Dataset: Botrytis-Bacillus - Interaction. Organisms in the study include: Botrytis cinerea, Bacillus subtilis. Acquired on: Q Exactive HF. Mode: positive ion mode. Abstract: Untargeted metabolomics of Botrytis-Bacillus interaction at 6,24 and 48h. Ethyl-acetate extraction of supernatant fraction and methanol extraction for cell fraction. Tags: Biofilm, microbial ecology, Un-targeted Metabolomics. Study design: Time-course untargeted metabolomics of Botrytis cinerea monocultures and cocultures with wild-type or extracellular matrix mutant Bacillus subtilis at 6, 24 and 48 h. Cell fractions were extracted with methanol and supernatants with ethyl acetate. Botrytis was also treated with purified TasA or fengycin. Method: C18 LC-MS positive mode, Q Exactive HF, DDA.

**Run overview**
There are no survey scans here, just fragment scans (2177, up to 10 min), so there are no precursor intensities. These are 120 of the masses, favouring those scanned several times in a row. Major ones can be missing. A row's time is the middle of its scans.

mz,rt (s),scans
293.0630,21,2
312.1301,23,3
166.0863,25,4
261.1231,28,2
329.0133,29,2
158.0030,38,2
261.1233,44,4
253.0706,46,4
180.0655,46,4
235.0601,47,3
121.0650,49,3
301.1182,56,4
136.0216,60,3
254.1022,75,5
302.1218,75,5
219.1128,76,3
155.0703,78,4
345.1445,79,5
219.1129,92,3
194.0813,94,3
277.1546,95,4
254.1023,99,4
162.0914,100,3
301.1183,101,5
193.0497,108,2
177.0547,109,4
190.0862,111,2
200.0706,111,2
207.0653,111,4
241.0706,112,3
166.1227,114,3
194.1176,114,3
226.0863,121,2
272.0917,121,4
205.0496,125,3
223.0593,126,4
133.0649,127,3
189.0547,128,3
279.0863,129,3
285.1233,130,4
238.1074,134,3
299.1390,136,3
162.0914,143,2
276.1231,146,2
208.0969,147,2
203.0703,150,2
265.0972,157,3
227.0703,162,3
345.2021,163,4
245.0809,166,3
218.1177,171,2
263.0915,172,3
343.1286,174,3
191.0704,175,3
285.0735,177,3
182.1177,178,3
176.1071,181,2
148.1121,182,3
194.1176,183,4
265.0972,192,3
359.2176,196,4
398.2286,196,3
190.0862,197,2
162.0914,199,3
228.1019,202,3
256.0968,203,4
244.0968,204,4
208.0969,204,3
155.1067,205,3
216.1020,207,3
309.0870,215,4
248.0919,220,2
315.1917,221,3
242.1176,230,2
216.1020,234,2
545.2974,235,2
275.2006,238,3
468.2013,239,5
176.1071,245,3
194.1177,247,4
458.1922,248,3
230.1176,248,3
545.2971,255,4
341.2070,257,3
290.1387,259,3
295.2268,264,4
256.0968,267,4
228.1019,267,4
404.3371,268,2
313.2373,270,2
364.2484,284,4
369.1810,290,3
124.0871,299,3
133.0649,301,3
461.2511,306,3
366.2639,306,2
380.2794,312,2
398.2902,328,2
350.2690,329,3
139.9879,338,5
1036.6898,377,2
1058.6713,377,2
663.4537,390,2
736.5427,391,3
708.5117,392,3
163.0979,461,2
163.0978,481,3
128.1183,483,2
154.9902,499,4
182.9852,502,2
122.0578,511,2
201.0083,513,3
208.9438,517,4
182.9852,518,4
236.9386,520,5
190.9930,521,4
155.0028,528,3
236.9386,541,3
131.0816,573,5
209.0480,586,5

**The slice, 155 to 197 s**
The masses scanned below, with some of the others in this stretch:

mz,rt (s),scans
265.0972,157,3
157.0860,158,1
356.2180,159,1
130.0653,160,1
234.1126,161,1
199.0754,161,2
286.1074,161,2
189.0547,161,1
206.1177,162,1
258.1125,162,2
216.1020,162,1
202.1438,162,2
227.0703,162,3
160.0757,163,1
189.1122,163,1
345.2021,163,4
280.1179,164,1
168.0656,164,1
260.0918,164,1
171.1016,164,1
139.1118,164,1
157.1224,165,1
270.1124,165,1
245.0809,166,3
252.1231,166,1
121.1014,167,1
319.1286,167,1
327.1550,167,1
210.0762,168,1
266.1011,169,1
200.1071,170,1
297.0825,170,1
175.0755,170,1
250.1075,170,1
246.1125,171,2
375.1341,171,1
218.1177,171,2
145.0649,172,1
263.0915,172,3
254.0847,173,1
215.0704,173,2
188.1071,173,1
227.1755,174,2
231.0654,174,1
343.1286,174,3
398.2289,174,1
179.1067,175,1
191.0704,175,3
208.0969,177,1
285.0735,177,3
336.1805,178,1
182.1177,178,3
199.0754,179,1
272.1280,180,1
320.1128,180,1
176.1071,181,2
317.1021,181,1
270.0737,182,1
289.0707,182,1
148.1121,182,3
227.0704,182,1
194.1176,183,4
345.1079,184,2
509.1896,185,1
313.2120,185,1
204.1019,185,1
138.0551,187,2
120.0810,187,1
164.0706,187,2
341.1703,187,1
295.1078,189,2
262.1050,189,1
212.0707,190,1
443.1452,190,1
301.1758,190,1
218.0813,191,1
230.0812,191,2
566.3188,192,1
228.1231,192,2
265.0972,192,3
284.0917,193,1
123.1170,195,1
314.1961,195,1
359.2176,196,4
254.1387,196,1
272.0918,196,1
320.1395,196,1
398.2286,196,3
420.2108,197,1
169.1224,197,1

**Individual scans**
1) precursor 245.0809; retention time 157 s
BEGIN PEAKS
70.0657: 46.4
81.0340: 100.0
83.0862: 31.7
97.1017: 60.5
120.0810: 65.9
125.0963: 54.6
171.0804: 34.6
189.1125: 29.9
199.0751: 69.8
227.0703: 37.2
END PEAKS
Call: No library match. Formula: undetermined. Neutral losses: H2O to 227.0703, CH2O2 to 199.0751, C2H2O3 to 171.0804. Small ions: 171.0804 C12H11O+, 81.0340 C5H5O+, 70.0657 C4H8N+.

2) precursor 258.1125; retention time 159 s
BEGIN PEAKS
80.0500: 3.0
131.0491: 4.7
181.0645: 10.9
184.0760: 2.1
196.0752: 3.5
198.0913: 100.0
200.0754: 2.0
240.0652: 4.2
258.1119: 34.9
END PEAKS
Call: Ion C15H16NO3+, likely [M+H]+ of C15H15NO3; structure open. Estimated probability 0.85.
Assigned peaks:
- m/z 131.0491 C9H7O+ (C6H9NO2 lost)
- m/z 181.0645 C13H9O+ (C2H7NO2 lost)
- m/z 198.0913 C13H12NO+ (C2H4O2 lost)
- m/z 258.1119 precursor

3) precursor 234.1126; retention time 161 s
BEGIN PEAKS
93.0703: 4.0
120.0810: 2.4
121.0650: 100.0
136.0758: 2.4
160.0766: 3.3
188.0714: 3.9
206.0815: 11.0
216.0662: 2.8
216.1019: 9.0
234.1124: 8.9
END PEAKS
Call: Ion formula C13H16NO3+; adduct and structure open. Estimated probability 1.00.
Assigned peaks:
- m/z 121.0650 C8H9O+ (C5H7NO2 lost)
- m/z 206.0815 C11H12NO3+ (C2H4 lost)
- m/z 216.1019 C13H14NO2+ (H2O lost)
- m/z 234.1124 precursor

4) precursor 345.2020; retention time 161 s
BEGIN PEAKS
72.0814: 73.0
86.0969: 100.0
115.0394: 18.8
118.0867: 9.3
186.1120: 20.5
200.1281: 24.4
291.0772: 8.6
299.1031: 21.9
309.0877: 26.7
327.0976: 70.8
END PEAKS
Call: Ion C16H29N2O6+, likely [M+H]+ of C16H28N2O6; structure open. This ion alone may not settle the call. Estimated probability 0.87.
Assigned peaks:
- m/z 72.0814 C4H10N+
- m/z 86.0969 C5H12N+
- m/z 115.0394 C5H7O3+
- m/z 118.0867 C5H12NO2+
- m/z 186.1120 C9H16NO3+ (C7H13NO3 lost)
- m/z 200.1281 C10H18NO3+ (C6H11NO3 lost)

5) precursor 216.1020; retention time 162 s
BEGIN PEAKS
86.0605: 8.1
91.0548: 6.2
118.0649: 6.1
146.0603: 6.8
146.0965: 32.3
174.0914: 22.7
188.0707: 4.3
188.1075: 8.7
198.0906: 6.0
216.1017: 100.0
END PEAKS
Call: Ion formula C13H14NO2+; adduct and structure open. Estimated probability 1.00.
Assigned peaks:
- m/z 86.0605 C4H8NO+ (C9H6O lost)
- m/z 91.0548 C7H7+ (C6H7NO2 lost)
- m/z 118.0649 C8H8N+ (C5H6O2 lost)
- m/z 146.0603 C9H8NO+ (C4H6O lost)
- m/z 146.0965 C10H12N+ (C3H2O2 lost)
- m/z 174.0914 C11H12NO+ (C2H2O lost)
- m/z 188.0707 C11H10NO2+ (C2H4 lost)
- m/z 188.1075 C12H14NO+ (CO lost)
- m/z 216.1017 precursor

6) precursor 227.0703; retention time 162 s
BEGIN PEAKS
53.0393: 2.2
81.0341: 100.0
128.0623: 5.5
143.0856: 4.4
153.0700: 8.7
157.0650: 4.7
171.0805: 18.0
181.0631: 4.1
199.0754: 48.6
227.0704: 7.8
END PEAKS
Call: Ion formula C14H11O3+; adduct and structure open. Estimated probability 1.00.
Assigned peaks:
- m/z 81.0341 C5H5O+ (C9H6O2 lost)
- m/z 143.0856 C11H11+ (C3O3 lost)
- m/z 153.0700 C12H9+ (C2H2O3 lost)
- m/z 157.0650 C11H9O+ (C3H2O2 lost)
- m/z 171.0805 C12H11O+ (C2O2 lost)
- m/z 199.0754 C13H11O2+ (CO lost)
- m/z 227.0704 precursor

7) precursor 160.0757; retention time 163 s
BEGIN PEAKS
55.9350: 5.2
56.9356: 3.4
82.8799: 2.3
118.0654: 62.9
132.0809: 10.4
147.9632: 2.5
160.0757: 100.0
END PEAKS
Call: Ion C10H10NO+, likely [M+H]+ of C10H9NO; structure open. Estimated probability 0.90. Class: Indoles and derivatives.
Assigned peaks:
- m/z 118.0654 C8H8N+ (C2H2O lost)
- m/z 132.0809 C9H10N+ (CO lost)
- m/z 160.0757 precursor
Structure candidates for C10H9NO [M+H]+, most likely first:
- Indole-3-acetaldehyde, O=CCc1c[nH]c2ccccc12 0.14
- other 0.86

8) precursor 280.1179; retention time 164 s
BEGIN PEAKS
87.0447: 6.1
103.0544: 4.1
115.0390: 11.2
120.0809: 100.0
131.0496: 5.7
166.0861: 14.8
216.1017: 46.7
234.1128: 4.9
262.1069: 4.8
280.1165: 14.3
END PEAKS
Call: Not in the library, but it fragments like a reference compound (CCC(=O)NC(Cc1ccccc1)C(=O)O) offset by +58.0055 = +C2H2O2. That gives C14H17NO5 ([M+H]+). The scaffold is a hypothesis.
Assigned peaks:
- m/z 103.0544 C8H7+ (C6H11NO5 lost)
- m/z 115.0390 C5H7O3+ (C9H11NO2 lost)
- m/z 120.0809 C8H10N+ (C6H8O5 lost)
- m/z 131.0496 C9H7O+ (C5H11NO4 lost)
- m/z 166.0861 C9H12NO2+ (C5H6O3 lost)
- m/z 234.1128 C13H16NO3+ (CH2O2 lost)
- m/z 280.1165 precursor

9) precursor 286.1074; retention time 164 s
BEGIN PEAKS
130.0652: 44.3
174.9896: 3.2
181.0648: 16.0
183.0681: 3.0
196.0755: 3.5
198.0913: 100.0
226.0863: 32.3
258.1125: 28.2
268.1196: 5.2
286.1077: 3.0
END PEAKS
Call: Ion formula C16H16NO4+; adduct and structure open. Estimated probability 1.00.
Assigned peaks:
- m/z 130.0652 C9H8N+ (C7H8O4 lost)
- m/z 181.0648 C13H9O+ (C3H7NO3 lost)
- m/z 198.0913 C13H12NO+ (C3H4O3 lost)
- m/z 226.0863 C14H12NO2+ (C2H4O2 lost)
- m/z 258.1125 C15H16NO3+ (CO lost)
- m/z 286.1077 precursor

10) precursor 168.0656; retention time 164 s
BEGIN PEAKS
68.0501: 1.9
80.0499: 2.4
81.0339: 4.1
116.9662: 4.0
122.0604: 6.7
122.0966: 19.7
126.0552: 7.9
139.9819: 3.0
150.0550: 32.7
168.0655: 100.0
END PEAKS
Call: Ion C8H10NO3+, likely [M+H]+ of C8H9NO3; structure open. Estimated probability 0.98.
Assigned peaks:
- m/z 68.0501 C4H6N+ (C4H4O3 lost)
- m/z 80.0499 C5H6N+ (C3H4O3 lost)
- m/z 81.0339 C5H5O+ (C3H5NO2 lost)
- m/z 122.0604 C7H8NO+ (CH2O2 lost)
- m/z 126.0552 C6H8NO2+ (C2H2O lost)
- m/z 150.0550 C8H8NO2+ (H2O lost)
- m/z 168.0655 precursor

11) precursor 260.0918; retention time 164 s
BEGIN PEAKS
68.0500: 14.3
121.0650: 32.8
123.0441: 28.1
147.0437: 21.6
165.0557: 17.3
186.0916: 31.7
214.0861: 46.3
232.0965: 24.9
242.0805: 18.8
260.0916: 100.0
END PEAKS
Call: Ion C14H14NO4+, likely [M+H]+ of C14H13NO4; structure open. Estimated probability 0.93.
Assigned peaks:
- m/z 68.0500 C4H6N+ (C10H8O4 lost)
- m/z 121.0650 C8H9O+ (C6H5NO3 lost)
- m/z 123.0441 C7H7O2+ (C7H7NO2 lost)
- m/z 147.0437 C9H7O2+ (C5H7NO2 lost)
- m/z 165.0557 C9H9O3+ (C5H5NO lost)
- m/z 186.0916 C12H12NO+ (C2H2O3 lost)
- m/z 214.0861 C13H12NO2+ (CH2O2 lost)
- m/z 232.0965 C13H14NO3+ (CO lost)
- m/z 260.0916 precursor
Structure candidates for C14H13NO4 [M+H]+, most likely first:
- O=Cc1cccn1C(Cc1ccc(O)cc1)C(=O)O (in silico) 0.19
- other 0.81

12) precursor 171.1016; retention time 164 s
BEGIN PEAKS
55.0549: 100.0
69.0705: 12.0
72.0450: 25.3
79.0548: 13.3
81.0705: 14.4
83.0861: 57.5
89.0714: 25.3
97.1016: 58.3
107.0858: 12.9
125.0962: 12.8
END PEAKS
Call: Ion formula C9H15O3+; adduct and structure open. Estimated probability 1.00.
Assigned peaks:
- m/z 55.0549 C4H7+ (C5H8O3 lost)
- m/z 69.0705 C5H9+ (C4H6O3 lost)
- m/z 79.0548 C6H7+ (C3H8O3 lost)
- m/z 81.0705 C6H9+ (C3H6O3 lost)
- m/z 83.0861 C6H11+ (C3H4O3 lost)
- m/z 97.1016 C7H13+ (C2H2O3 lost)
- m/z 107.0858 C8H11+ (CH2O2 + H2O lost)
- m/z 125.0962 C8H13O+ (CH2O2 lost)

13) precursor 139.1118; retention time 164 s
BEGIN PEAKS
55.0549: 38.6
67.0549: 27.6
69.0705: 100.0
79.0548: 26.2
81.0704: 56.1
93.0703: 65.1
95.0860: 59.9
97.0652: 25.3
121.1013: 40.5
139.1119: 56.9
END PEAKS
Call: Ion formula C9H15O+; adduct and structure open. Estimated probability 1.00.
Assigned peaks:
- m/z 55.0549 C4H7+ (C5H8O lost)
- m/z 67.0549 C5H7+ (C4H8O lost)
- m/z 69.0705 C5H9+ (C4H6O lost)
- m/z 79.0548 C6H7+ (C3H8O lost)
- m/z 81.0704 C6H9+ (C3H6O lost)
- m/z 93.0703 C7H9+ (C2H6O lost)
- m/z 95.0860 C7H11+ (C2H4O lost)
- m/z 97.0652 C6H9O+ (C3H6 lost)
- m/z 121.1013 C9H13+ (H2O lost)
- m/z 139.1119 precursor

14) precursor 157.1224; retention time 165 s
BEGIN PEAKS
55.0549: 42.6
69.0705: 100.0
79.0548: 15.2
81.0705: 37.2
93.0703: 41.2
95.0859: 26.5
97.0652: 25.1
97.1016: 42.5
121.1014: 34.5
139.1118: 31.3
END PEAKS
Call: [M+H]+ of C9H16O2; a weak lead is Delta-nonalactone, CCCCC1CCCC(=O)O1 or something close to it. Estimated probability 0.50.
Assigned peaks:
- m/z 55.0549 C4H7+ (C5H10O2 lost)
- m/z 69.0705 C5H9+ (C4H8O2 lost)
- m/z 79.0548 C6H7+
- m/z 81.0705 C6H9+ (C3H8O2 lost)
- m/z 93.0703 C7H9+
- m/z 95.0859 C7H11+ (C2H6O2 lost)
- m/z 97.0652 C6H9O+ (C3H8O lost)
- m/z 97.1016 C7H13+ (C2H4O2 lost)
- m/z 121.1014 C9H13+ (2 H2O lost)
- m/z 139.1118 C9H15O+ (H2O lost)
Structure candidates for C9H16O2 [M+H]+, most likely first:
- Delta-nonalactone, CCCCC1CCCC(=O)O1 0.28
- -Nonanolactone, CCCCCC1CCC(=O)O1 0.14
- 3-Methyl-4-octanolide, CCCCC1OC(=O)CC1C 0.05
- 4-Hydroxynonenal, CCCCCC(O)C=CC=O 0.03
- other 0.50

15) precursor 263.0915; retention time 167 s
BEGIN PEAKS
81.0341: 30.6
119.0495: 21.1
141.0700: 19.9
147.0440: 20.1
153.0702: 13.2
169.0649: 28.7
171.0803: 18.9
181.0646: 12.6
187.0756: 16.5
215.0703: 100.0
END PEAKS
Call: Ion C14H15O5+, likely [M+H]+ of C14H14O5; structure open. Estimated probability 0.91.
Assigned peaks:
- m/z 81.0341 C5H5O+ (C9H10O4 lost)
- m/z 119.0495 C8H7O+ (C6H8O4 lost)
- m/z 141.0700 C11H9+ (C3H6O5 lost)
- m/z 147.0440 C9H7O2+ (C5H8O3 lost)
- m/z 153.0702 C12H9+ (C2H6O5 lost)
- m/z 169.0649 C12H9O+ (C2H6O4 lost)
- m/z 171.0803 C12H11O+ (C2H4O4 lost)
- m/z 181.0646 C13H9O+
- m/z 187.0756 C12H11O2+ (C2H4O3 lost)
- m/z 215.0703 C13H11O3+ (CH4O2 lost)

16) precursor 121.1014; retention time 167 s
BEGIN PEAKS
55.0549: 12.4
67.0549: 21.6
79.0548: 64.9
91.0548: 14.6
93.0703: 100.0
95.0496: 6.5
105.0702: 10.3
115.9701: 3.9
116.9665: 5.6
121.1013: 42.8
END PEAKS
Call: Comes out with scan 14, and together they fit one molecule, C9H16O2, as [M+H]+ there and [M+H-2H2O]+ here. That would make the ion C9H13+.
Assigned peaks:
- m/z 55.0549 C4H7+ (C5H6 lost)
- m/z 67.0549 C5H7+ (C4H6 lost)
- m/z 79.0548 C6H7+ (C3H6 lost)
- m/z 91.0548 C7H7+ (C2H6 lost)
- m/z 93.0703 C7H9+ (C2H4 lost)
- m/z 105.0702 C8H9+ (CH4 lost)
- m/z 121.1013 precursor

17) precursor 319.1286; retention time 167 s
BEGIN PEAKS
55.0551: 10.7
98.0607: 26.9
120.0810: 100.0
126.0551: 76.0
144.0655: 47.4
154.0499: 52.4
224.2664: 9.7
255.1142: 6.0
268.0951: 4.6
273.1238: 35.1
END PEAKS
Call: Ion C16H19N2O5+, likely [M+H]+ of C16H18N2O5; structure open. Estimated probability 0.98.
Assigned peaks:
- m/z 55.0551 C4H7+
- m/z 98.0607 C5H8NO+
- m/z 120.0810 C8H10N+ (C8H9NO5 lost)
- m/z 126.0551 C6H8NO2+ (C10H11NO3 lost)
- m/z 144.0655 C6H10NO3+ (C10H9NO2 lost)
- m/z 154.0499 C7H8NO3+ (C9H11NO2 lost)
- m/z 255.1142 C15H15N2O2+ (CH2O2 + H2O lost)
- m/z 273.1238 C15H17N2O3+ (CH2O2 lost)

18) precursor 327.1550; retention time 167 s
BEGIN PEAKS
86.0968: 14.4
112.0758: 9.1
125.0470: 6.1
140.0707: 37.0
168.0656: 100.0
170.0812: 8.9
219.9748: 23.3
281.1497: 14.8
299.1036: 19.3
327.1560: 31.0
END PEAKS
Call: Ion C15H23N2O6+, likely [M+H]+ of C15H22N2O6; structure open. Estimated probability 0.96.
Assigned peaks:
- m/z 86.0968 C5H12N+
- m/z 112.0758 C6H10NO+
- m/z 140.0707 C7H10NO2+ (C8H13NO4 lost)
- m/z 168.0656 C8H10NO3+ (C7H13NO3 lost)
- m/z 170.0812 C8H12NO3+ (C7H11NO3 lost)
- m/z 281.1497 C14H21N2O4+ (CH2O2 lost)
- m/z 327.1560 precursor

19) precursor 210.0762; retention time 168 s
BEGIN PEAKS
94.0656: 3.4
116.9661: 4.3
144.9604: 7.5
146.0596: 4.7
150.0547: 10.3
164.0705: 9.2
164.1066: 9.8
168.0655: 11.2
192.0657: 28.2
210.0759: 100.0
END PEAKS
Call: Ion C10H12NO4+, likely [M+H]+ of C10H11NO4; structure open. Estimated probability 0.84.
Assigned peaks:
- m/z 94.0656 C6H8N+ (C4H4O4 lost)
- m/z 146.0596 C9H8NO+ (CH2O2 + H2O lost)
- m/z 150.0547 C8H8NO2+ (C2H4O2 lost)
- m/z 164.0705 C9H10NO2+ (CH2O2 lost)
- m/z 168.0655 C8H10NO3+ (C2H2O lost)
- m/z 192.0657 C10H10NO3+ (H2O lost)
- m/z 210.0759 precursor

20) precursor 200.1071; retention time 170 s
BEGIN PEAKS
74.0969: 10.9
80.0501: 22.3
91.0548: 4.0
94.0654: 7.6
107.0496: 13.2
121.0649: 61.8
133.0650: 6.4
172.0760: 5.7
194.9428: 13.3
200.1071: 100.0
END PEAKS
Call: Ion formula C13H14NO+; adduct and structure open. Estimated probability 0.98.
Assigned peaks:
- m/z 80.0501 C5H6N+ (C8H8O lost)
- m/z 91.0548 C7H7+ (C6H7NO lost)
- m/z 94.0654 C6H8N+ (C7H6O lost)
- m/z 107.0496 C7H7O+ (C6H7N lost)
- m/z 121.0649 C8H9O+ (C5H5N lost)
- m/z 133.0650 C9H9O+ (C4H5N lost)
- m/z 172.0760 C11H10NO+ (C2H4 lost)
- m/z 200.1071 precursor

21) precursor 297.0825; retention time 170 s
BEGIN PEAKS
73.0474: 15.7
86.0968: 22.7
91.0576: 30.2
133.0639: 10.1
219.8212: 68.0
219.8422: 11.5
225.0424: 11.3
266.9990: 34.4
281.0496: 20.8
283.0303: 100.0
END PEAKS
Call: Reads as iron adduct ion (FeC10H25O4S+). Estimated probability 0.68.

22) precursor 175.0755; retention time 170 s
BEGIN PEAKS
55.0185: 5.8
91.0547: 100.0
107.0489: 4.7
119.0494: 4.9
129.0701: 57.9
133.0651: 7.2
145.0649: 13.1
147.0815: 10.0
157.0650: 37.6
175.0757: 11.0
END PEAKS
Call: Ion C11H11O2+, likely [M+H]+ of C11H10O2; structure open. Estimated probability 0.80.
Assigned peaks:
- m/z 55.0185 C3H3O+ (C8H8O lost)
- m/z 91.0547 C7H7+ (C4H4O2 lost)
- m/z 107.0489 C7H7O+ (C4H4O lost)
- m/z 119.0494 C8H7O+ (C3H4O lost)
- m/z 129.0701 C10H9+ (CH2O2 lost)
- m/z 133.0651 C9H9O+ (C2H2O lost)
- m/z 145.0649 C10H9O+ (CH2O lost)
- m/z 147.0815 C10H11O+ (CO lost)
- m/z 157.0650 C11H9O+ (H2O lost)
- m/z 175.0757 precursor

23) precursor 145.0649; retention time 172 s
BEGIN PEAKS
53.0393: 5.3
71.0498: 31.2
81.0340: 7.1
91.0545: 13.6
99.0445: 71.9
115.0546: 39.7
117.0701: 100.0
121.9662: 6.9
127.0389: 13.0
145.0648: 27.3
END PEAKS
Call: Ion formula C10H9O+; adduct and structure open. Estimated probability 1.00.
Assigned peaks:
- m/z 53.0393 C4H5+ (C6H4O lost)
- m/z 81.0340 C5H5O+ (C5H4 lost)
- m/z 91.0545 C7H7+ (C3H2O lost)
- m/z 115.0546 C9H7+ (CH2O lost)
- m/z 117.0701 C9H9+ (CO lost)
- m/z 145.0648 precursor

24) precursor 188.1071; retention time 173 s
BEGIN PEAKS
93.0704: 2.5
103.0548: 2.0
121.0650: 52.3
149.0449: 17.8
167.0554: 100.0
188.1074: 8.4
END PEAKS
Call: Ion formula C12H14NO+; adduct and structure open. Much of the strong signal is not assigned to this ion.

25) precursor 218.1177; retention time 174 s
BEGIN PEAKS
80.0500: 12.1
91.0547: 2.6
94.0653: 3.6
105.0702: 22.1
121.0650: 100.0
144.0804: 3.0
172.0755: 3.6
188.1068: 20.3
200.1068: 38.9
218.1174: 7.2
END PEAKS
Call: Ion C13H16NO2+, likely [M+H]+ of C13H15NO2; structure open. Estimated probability 0.87.
Assigned peaks:
- m/z 80.0500 C5H6N+ (C8H10O2 lost)
- m/z 105.0702 C8H9+ (C5H7NO2 lost)
- m/z 121.0650 C8H9O+ (C5H7NO lost)
- m/z 188.1068 C12H14NO+ (CH2O lost)
- m/z 200.1068 C13H14NO+ (H2O lost)
- m/z 218.1174 precursor
Structure candidates for C13H15NO2 [M+H]+, most likely first:
- OCc1cccn1CCc1ccc(O)cc1 (in silico) 0.14
- [4-[[3-(hydroxymethyl)pyrrol-1-yl]methyl]phenyl]methanol, OCc1ccc(Cn2ccc(CO)c2)cc1 0.05
- other 0.81

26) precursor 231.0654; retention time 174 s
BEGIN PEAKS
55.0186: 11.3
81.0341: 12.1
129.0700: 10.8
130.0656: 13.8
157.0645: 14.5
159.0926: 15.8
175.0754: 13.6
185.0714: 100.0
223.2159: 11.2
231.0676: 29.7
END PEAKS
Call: Tentative composition C13H11O4+. Much of the strong signal is not assigned to this ion.

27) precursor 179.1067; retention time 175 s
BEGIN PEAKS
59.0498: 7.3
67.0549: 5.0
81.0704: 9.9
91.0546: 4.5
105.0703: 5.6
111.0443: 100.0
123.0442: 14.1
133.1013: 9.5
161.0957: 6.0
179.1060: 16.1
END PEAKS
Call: Ion formula C11H15O2+; adduct and structure open. Estimated probability 1.00.
Assigned peaks:
- m/z 59.0498 C3H7O+ (C8H8O lost)
- m/z 67.0549 C5H7+ (C6H8O2 lost)
- m/z 81.0704 C6H9+ (C5H6O2 lost)
- m/z 91.0546 C7H7+ (C4H8O2 lost)
- m/z 105.0703 C8H9+ (C3H6O2 lost)
- m/z 111.0443 C6H7O2+ (C5H8 lost)
- m/z 123.0442 C7H7O2+ (C4H8 lost)
- m/z 133.1013 C10H13+ (CH2O2 lost)
- m/z 161.0957 C11H13O+ (H2O lost)
- m/z 179.1060 precursor

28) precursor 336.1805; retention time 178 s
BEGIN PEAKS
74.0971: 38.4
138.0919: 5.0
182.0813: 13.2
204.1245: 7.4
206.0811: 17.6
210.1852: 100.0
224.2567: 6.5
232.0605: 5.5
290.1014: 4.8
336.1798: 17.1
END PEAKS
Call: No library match. Tentative formulas, best first: C18H26NO5+, score 0.62. Under C18H26NO5+: fragments: 206.0811 C11H12NO3+, 204.1245 C9H18NO4+, 182.0813 C9H12NO3+, 138.0919 C8H12NO+, 74.0971 C4H12N+.

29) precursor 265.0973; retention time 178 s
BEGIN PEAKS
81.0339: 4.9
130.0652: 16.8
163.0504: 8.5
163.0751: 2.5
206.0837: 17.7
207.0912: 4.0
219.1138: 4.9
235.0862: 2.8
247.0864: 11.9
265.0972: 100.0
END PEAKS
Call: Ion formula C16H13N2O2+; adduct and structure open. Estimated probability 1.00.
Assigned peaks:
- m/z 81.0339 C5H5O+ (C11H8N2O lost)
- m/z 130.0652 C9H8N+ (C7H5NO2 lost)
- m/z 163.0504 C8H7N2O2+ (C8H6 lost)
- m/z 206.0837 C14H10N2+•
- m/z 207.0912 C14H11N2+ (C2H2O2 lost)
- m/z 235.0862 C15H11N2O+ (CH2O lost)
- m/z 247.0864 C16H11N2O+ (H2O lost)
- m/z 265.0972 precursor

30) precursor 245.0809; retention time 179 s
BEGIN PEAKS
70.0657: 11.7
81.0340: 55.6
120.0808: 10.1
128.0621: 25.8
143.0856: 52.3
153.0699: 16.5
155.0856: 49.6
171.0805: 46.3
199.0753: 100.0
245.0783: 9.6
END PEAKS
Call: Formula C14H12O4 ([M+H]+), rings plus double bonds: 9. No structure assigned.
Assigned peaks:
- m/z 81.0340 C5H5O+ (C9H8O3 lost)
- m/z 128.0621 C10H8+•
- m/z 143.0856 C11H11+ (C3H2O4 lost)
- m/z 153.0699 C12H9+ (C2H4O4 lost)
- m/z 155.0856 C12H11+ (C2H2O4 lost)
- m/z 171.0805 C12H11O+ (C2H2O3 lost)
- m/z 199.0753 C13H11O2+ (CH2O2 lost)

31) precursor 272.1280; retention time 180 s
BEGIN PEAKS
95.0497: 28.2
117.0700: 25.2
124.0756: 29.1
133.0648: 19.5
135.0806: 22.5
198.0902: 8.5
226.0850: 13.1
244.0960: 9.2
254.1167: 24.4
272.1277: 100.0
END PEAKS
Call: Ion formula C16H18NO3+; adduct and structure open. Estimated probability 0.99.
Assigned peaks:
- m/z 95.0497 C6H7O+ (C10H11NO2 lost)
- m/z 117.0700 C9H9+ (C7H9NO3 lost)
- m/z 124.0756 C7H10NO+ (C9H8O2 lost)
- m/z 133.0648 C9H9O+ (C7H9NO2 lost)
- m/z 135.0806 C9H11O+ (C7H7NO2 lost)
- m/z 272.1277 precursor

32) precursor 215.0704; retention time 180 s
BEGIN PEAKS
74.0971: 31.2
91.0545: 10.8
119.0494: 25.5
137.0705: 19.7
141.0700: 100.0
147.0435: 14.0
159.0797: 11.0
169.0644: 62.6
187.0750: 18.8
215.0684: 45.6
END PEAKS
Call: Ion formula C13H11O3+; adduct and structure open. Estimated probability 1.00.
Assigned peaks:
- m/z 91.0545 C7H7+ (C6H4O3 lost)
- m/z 119.0494 C8H7O+ (C5H4O2 lost)
- m/z 141.0700 C11H9+ (C2H2O3 lost)
- m/z 147.0435 C9H7O2+ (C4H4O lost)
- m/z 169.0644 C12H9O+ (CH2O2 lost)
- m/z 187.0750 C12H11O2+ (CO lost)
- m/z 215.0684 precursor

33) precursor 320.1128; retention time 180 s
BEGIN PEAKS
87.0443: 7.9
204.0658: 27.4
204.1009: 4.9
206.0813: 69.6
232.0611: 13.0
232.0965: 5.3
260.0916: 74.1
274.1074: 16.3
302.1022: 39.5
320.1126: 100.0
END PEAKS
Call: Ion C16H18NO6+, likely [M+H]+ of C16H17NO6; structure open. Estimated probability 0.99.
Assigned peaks:
- m/z 87.0443 C4H7O2+
- m/z 204.0658 C11H10NO3+ (C5H8O3 lost)
- m/z 206.0813 C11H12NO3+ (C5H6O3 lost)
- m/z 232.0611 C12H10NO4+ (C4H8O2 lost)
- m/z 232.0965 C13H14NO3+ (C3H4O3 lost)
- m/z 260.0916 C14H14NO4+ (C2H4O2 lost)
- m/z 274.1074 C15H16NO4+ (CH2O2 lost)
- m/z 302.1022 C16H16NO5+ (H2O lost)
- m/z 320.1126 precursor

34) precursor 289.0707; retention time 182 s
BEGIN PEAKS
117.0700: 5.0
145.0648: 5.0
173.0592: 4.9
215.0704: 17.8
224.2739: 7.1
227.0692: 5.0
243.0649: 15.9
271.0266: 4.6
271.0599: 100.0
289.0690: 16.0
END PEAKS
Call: Ion C15H13O6+, likely [M+H]+ of C15H12O6; structure open. Estimated probability 0.93.
Assigned peaks:
- m/z 117.0700 C9H9+ (C6H4O6 lost)
- m/z 145.0648 C10H9O+ (C5H4O5 lost)
- m/z 173.0592 C11H9O2+ (C4H4O4 lost)
- m/z 215.0704 C13H11O3+ (C2H2O3 lost)
- m/z 243.0649 C14H11O4+ (CH2O2 lost)
- m/z 271.0599 C15H11O5+ (H2O lost)
- m/z 289.0690 precursor

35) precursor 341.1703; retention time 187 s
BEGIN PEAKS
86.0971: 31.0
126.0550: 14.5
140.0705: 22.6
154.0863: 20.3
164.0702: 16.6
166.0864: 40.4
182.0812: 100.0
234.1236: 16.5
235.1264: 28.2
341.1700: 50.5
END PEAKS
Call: Ion formula C16H25N2O6+; adduct and structure open. Estimated probability 0.99.
Assigned peaks:
- m/z 86.0971 C5H12N+
- m/z 126.0550 C6H8NO2+
- m/z 140.0705 C7H10NO2+
- m/z 154.0863 C8H12NO2+ (C8H13NO4 lost)
- m/z 164.0702 C9H10NO2+ (C7H15NO4 lost)
- m/z 166.0864 C9H12NO2+ (C7H13NO4 lost)
- m/z 182.0812 C9H12NO3+ (C7H13NO3 lost)
- m/z 341.1700 precursor

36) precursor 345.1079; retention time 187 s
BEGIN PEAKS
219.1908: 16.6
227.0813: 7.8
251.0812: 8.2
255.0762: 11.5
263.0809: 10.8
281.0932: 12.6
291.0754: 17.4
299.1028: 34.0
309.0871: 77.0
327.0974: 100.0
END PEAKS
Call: Ion C17H17N2O6+, likely [M+H]+ of C17H16N2O6; structure open. Estimated probability 0.80.
Assigned peaks:
- m/z 227.0813 C13H11N2O2+ (C4H6O4 lost)
- m/z 251.0812 C15H11N2O2+ (C2H6O4 lost)
- m/z 255.0762 C14H11N2O3+ (C3H6O3 lost)
- m/z 281.0932 C16H13N2O3+ (CH2O2 + H2O lost)
- m/z 299.1028 C16H15N2O4+ (CH2O2 lost)
- m/z 309.0871 C17H13N2O4+ (2 H2O lost)
- m/z 327.0974 C17H15N2O5+ (H2O lost)
Structure candidates for C17H16N2O6 [M+H]+, most likely first:
- O=C(O)c1cc2c([nH]c3ccccc32)c(C(=O)CC(O)C(O)CO)n1 (in silico) 0.11
- O=Cc1cc2c([nH]c3ccccc32)c(C(=O)C(O)C(O)C(O)CO)n1 (in silico) 0.03
- other 0.86

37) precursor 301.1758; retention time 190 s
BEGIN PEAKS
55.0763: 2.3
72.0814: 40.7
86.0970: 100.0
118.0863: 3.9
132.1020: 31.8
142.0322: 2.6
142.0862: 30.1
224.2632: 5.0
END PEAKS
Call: Ion C14H25N2O5+, likely [M+H]+ of C14H24N2O5; structure open. Estimated probability 0.98. Class: Carboxylic acids and derivatives.
Assigned peaks:
- m/z 72.0814 C4H10N+
- m/z 86.0970 C5H12N+
- m/z 132.1020 C6H14NO2+ (C8H11NO3 lost)
- m/z 142.0862 C7H12NO2+ (C7H13NO3 lost)
Structure candidates for C14H24N2O5 [M+H]+, most likely first:
- CC(=O)C(=O)NC(C(=O)NC(CC(C)C)C(=O)O)C(C)C (in silico) 0.08
- CC(C)CC(NC(=O)C(CC(C)C)NC(=O)C=O)C(=O)O 0.04
- other 0.88

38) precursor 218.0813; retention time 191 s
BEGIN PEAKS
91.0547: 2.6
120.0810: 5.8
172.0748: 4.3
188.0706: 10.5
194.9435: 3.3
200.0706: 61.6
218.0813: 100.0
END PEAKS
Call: Ion C12H12NO3+, likely [M+H]+ of C12H11NO3; structure open. Estimated probability 0.89.
Assigned peaks:
- m/z 91.0547 C7H7+ (C5H5NO3 lost)
- m/z 120.0810 C8H10N+ (C4H2O3 lost)
- m/z 188.0706 C11H10NO2+ (CH2O lost)
- m/z 200.0706 C12H10NO2+ (H2O lost)
- m/z 218.0813 precursor

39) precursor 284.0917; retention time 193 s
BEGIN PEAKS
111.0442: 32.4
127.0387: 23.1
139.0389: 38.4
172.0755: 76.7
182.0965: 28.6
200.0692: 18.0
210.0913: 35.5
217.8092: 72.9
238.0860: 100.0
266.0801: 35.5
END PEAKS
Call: Ion C16H14NO4+, likely [M+H]+ of C16H13NO4; structure open. Estimated probability 0.93.
Assigned peaks:
- m/z 111.0442 C6H7O2+ (C10H7NO2 lost)
- m/z 127.0387 C6H7O3+ (C10H7NO lost)
- m/z 139.0389 C7H7O3+ (C9H7NO lost)
- m/z 172.0755 C11H10NO+ (C5H4O3 lost)
- m/z 182.0965 C13H12N+ (C3H2O4 lost)
- m/z 210.0913 C14H12NO+ (C2H2O3 lost)
- m/z 238.0860 C15H12NO2+ (CH2O2 lost)

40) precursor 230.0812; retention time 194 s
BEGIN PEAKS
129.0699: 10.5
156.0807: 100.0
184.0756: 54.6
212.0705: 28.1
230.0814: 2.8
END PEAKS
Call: Formula only (level 4): C13H11NO3, [M+H]+.
Assigned peaks:
- m/z 129.0699 C10H9+ (C3H3NO3 lost)
- m/z 156.0807 C11H10N+ (C2H2O3 lost)
- m/z 184.0756 C12H10NO+ (CH2O2 lost)
- m/z 212.0705 C13H10NO2+ (H2O lost)
- m/z 230.0814 precursor

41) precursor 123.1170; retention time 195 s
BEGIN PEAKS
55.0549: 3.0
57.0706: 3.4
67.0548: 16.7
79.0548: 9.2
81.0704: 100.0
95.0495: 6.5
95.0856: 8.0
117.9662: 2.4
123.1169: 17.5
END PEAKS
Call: Ion formula C9H15+; adduct and structure open. Estimated probability 1.00.
Assigned peaks:
- m/z 67.0548 C5H7+ (C4H8 lost)
- m/z 79.0548 C6H7+ (C3H8 lost)
- m/z 81.0704 C6H9+ (C3H6 lost)
- m/z 95.0856 C7H11+ (C2H4 lost)
- m/z 123.1169 precursor

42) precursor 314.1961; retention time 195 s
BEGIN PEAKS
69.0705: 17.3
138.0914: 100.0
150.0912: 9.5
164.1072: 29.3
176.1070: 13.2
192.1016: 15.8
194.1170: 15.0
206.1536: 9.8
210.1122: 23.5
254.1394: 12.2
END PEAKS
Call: Ion C16H28NO5+, likely [M+H]+ of C16H27NO5; structure open. Estimated probability 0.93.
Assigned peaks:
- m/z 69.0705 C5H9+
- m/z 138.0914 C8H12NO+ (C8H16O4 lost)
- m/z 150.0912 C9H12NO+ (C7H16O4 lost)
- m/z 164.1072 C10H14NO+ (C6H14O4 lost)
- m/z 194.1170 C11H16NO2+ (C5H12O3 lost)
- m/z 206.1536 C13H20NO+ (C3H8O4 lost)
- m/z 210.1122 C11H16NO3+ (C5H12O2 lost)
- m/z 254.1394 C13H20NO4+ (C3H8O lost)

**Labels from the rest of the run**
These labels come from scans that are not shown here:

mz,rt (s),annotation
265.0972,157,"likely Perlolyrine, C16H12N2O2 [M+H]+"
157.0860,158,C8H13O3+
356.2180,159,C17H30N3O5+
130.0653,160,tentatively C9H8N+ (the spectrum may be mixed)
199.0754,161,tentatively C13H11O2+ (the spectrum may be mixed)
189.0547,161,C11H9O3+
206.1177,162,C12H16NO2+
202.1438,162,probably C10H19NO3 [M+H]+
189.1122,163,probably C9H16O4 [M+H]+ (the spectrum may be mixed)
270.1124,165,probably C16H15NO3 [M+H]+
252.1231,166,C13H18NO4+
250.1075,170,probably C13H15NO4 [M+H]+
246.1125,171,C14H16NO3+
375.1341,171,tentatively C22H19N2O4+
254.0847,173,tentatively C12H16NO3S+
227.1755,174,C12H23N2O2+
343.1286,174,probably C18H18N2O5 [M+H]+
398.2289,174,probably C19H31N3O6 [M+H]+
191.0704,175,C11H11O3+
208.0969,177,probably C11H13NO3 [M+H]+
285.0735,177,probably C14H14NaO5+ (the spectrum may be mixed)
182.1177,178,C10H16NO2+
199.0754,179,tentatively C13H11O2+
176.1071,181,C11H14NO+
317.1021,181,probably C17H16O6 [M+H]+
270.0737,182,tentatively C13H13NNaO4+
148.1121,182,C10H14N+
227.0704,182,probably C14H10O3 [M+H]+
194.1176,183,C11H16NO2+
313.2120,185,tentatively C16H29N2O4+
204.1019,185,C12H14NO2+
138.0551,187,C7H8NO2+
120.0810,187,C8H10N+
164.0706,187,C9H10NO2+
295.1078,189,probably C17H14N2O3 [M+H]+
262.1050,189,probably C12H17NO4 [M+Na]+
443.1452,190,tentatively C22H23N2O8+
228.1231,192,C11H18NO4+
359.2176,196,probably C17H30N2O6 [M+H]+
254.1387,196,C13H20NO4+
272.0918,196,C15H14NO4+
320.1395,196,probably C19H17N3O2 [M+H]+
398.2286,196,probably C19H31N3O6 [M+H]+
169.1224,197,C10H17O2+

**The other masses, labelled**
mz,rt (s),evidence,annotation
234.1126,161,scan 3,C13H16NO3+
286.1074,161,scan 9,C16H16NO4+
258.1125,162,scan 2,probably C15H15NO3 [M+H]+
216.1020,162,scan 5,C13H14NO2+
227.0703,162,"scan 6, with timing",probably [M+H-H2O]+ of the molecule that gives 245.0809 (C14H12O4)
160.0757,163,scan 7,probably C10H9NO [M+H]+
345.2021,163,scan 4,probably C16H28N2O6 [M+H]+
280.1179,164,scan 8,probably C14H17NO5 [M+H]+
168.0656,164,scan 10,probably C8H9NO3 [M+H]+
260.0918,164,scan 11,probably C14H13NO4 [M+H]+
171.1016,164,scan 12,C9H15O3+
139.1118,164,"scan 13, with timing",probably [M+H-H2O]+ of the molecule that gives 157.1224 (tentatively Delta-nonalactone or an isomer)
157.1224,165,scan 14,"tentatively Delta-nonalactone or an isomer, C9H16O2 [M+H]+"
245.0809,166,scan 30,probably C14H12O4 [M+H]+
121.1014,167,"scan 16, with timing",probably [M+H-2H2O]+ of the molecule that gives 157.1224 (tentatively Delta-nonalactone or an isomer)
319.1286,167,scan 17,probably C16H18N2O5 [M+H]+
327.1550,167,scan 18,probably C15H22N2O6 [M+H]+
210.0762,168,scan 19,probably C10H11NO4 [M+H]+
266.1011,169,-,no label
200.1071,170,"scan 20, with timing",probably [M+H-H2O]+ of the molecule that gives 218.1177 (C13H15NO2)
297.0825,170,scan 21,probably an iron adduct ion
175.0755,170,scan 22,probably C11H10O2 [M+H]+
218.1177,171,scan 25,probably C13H15NO2 [M+H]+
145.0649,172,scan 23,C10H9O+
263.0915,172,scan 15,probably C14H14O5 [M+H]+
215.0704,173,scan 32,C13H11O3+
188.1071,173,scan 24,probably C12H14NO+ (the spectrum may be mixed)
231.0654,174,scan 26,tentatively C13H11O4+ (the spectrum may be mixed)
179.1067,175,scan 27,C11H15O2+
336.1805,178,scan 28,no label
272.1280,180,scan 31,C16H18NO3+
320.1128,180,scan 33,probably C16H17NO6 [M+H]+
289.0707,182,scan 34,probably C15H12O6 [M+H]+
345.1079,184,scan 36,probably C17H16N2O6 [M+H]+
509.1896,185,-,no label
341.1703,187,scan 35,C16H25N2O6+
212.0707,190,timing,probably [M+H-H2O]+ of the molecule that gives 230.0812 (C13H11NO3)
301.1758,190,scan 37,probably C14H24N2O5 [M+H]+
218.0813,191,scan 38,probably C12H11NO3 [M+H]+
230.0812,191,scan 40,probably C13H11NO3 [M+H]+
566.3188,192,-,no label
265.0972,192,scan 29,C16H13N2O2+
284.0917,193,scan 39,probably C16H13NO4 [M+H]+
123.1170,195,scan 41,C9H15+
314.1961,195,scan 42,probably C16H27NO5 [M+H]+
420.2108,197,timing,probably [M+Na]+ of the molecule that gives 398.2286 (C19H31N3O6)

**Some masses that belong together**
- At 165 s, 3 masses probably come from one molecule, tentatively Delta-nonalactone or an isomer (C9H16O2): 157.1224 [M+H]+, 139.1118 [M+H-H2O]+ and 121.1014 [M+H-2H2O]+.
- At 166 s, 2 masses probably come from one molecule, C14H12O4: 245.0809 [M+H]+ and 227.0703 [M+H-H2O]+.
- At 171 s, 2 masses probably come from one molecule, C13H15NO2: 218.1177 [M+H]+ and 200.1071 [M+H-H2O]+.
- At 191 s, 2 masses probably come from one molecule, C13H11NO3: 230.0812 [M+H]+ and 212.0707 [M+H-H2O]+.
- At 196 s, 2 masses probably come from one molecule, C19H31N3O6: 398.2286 [M+H]+ and 420.2108 [M+Na]+.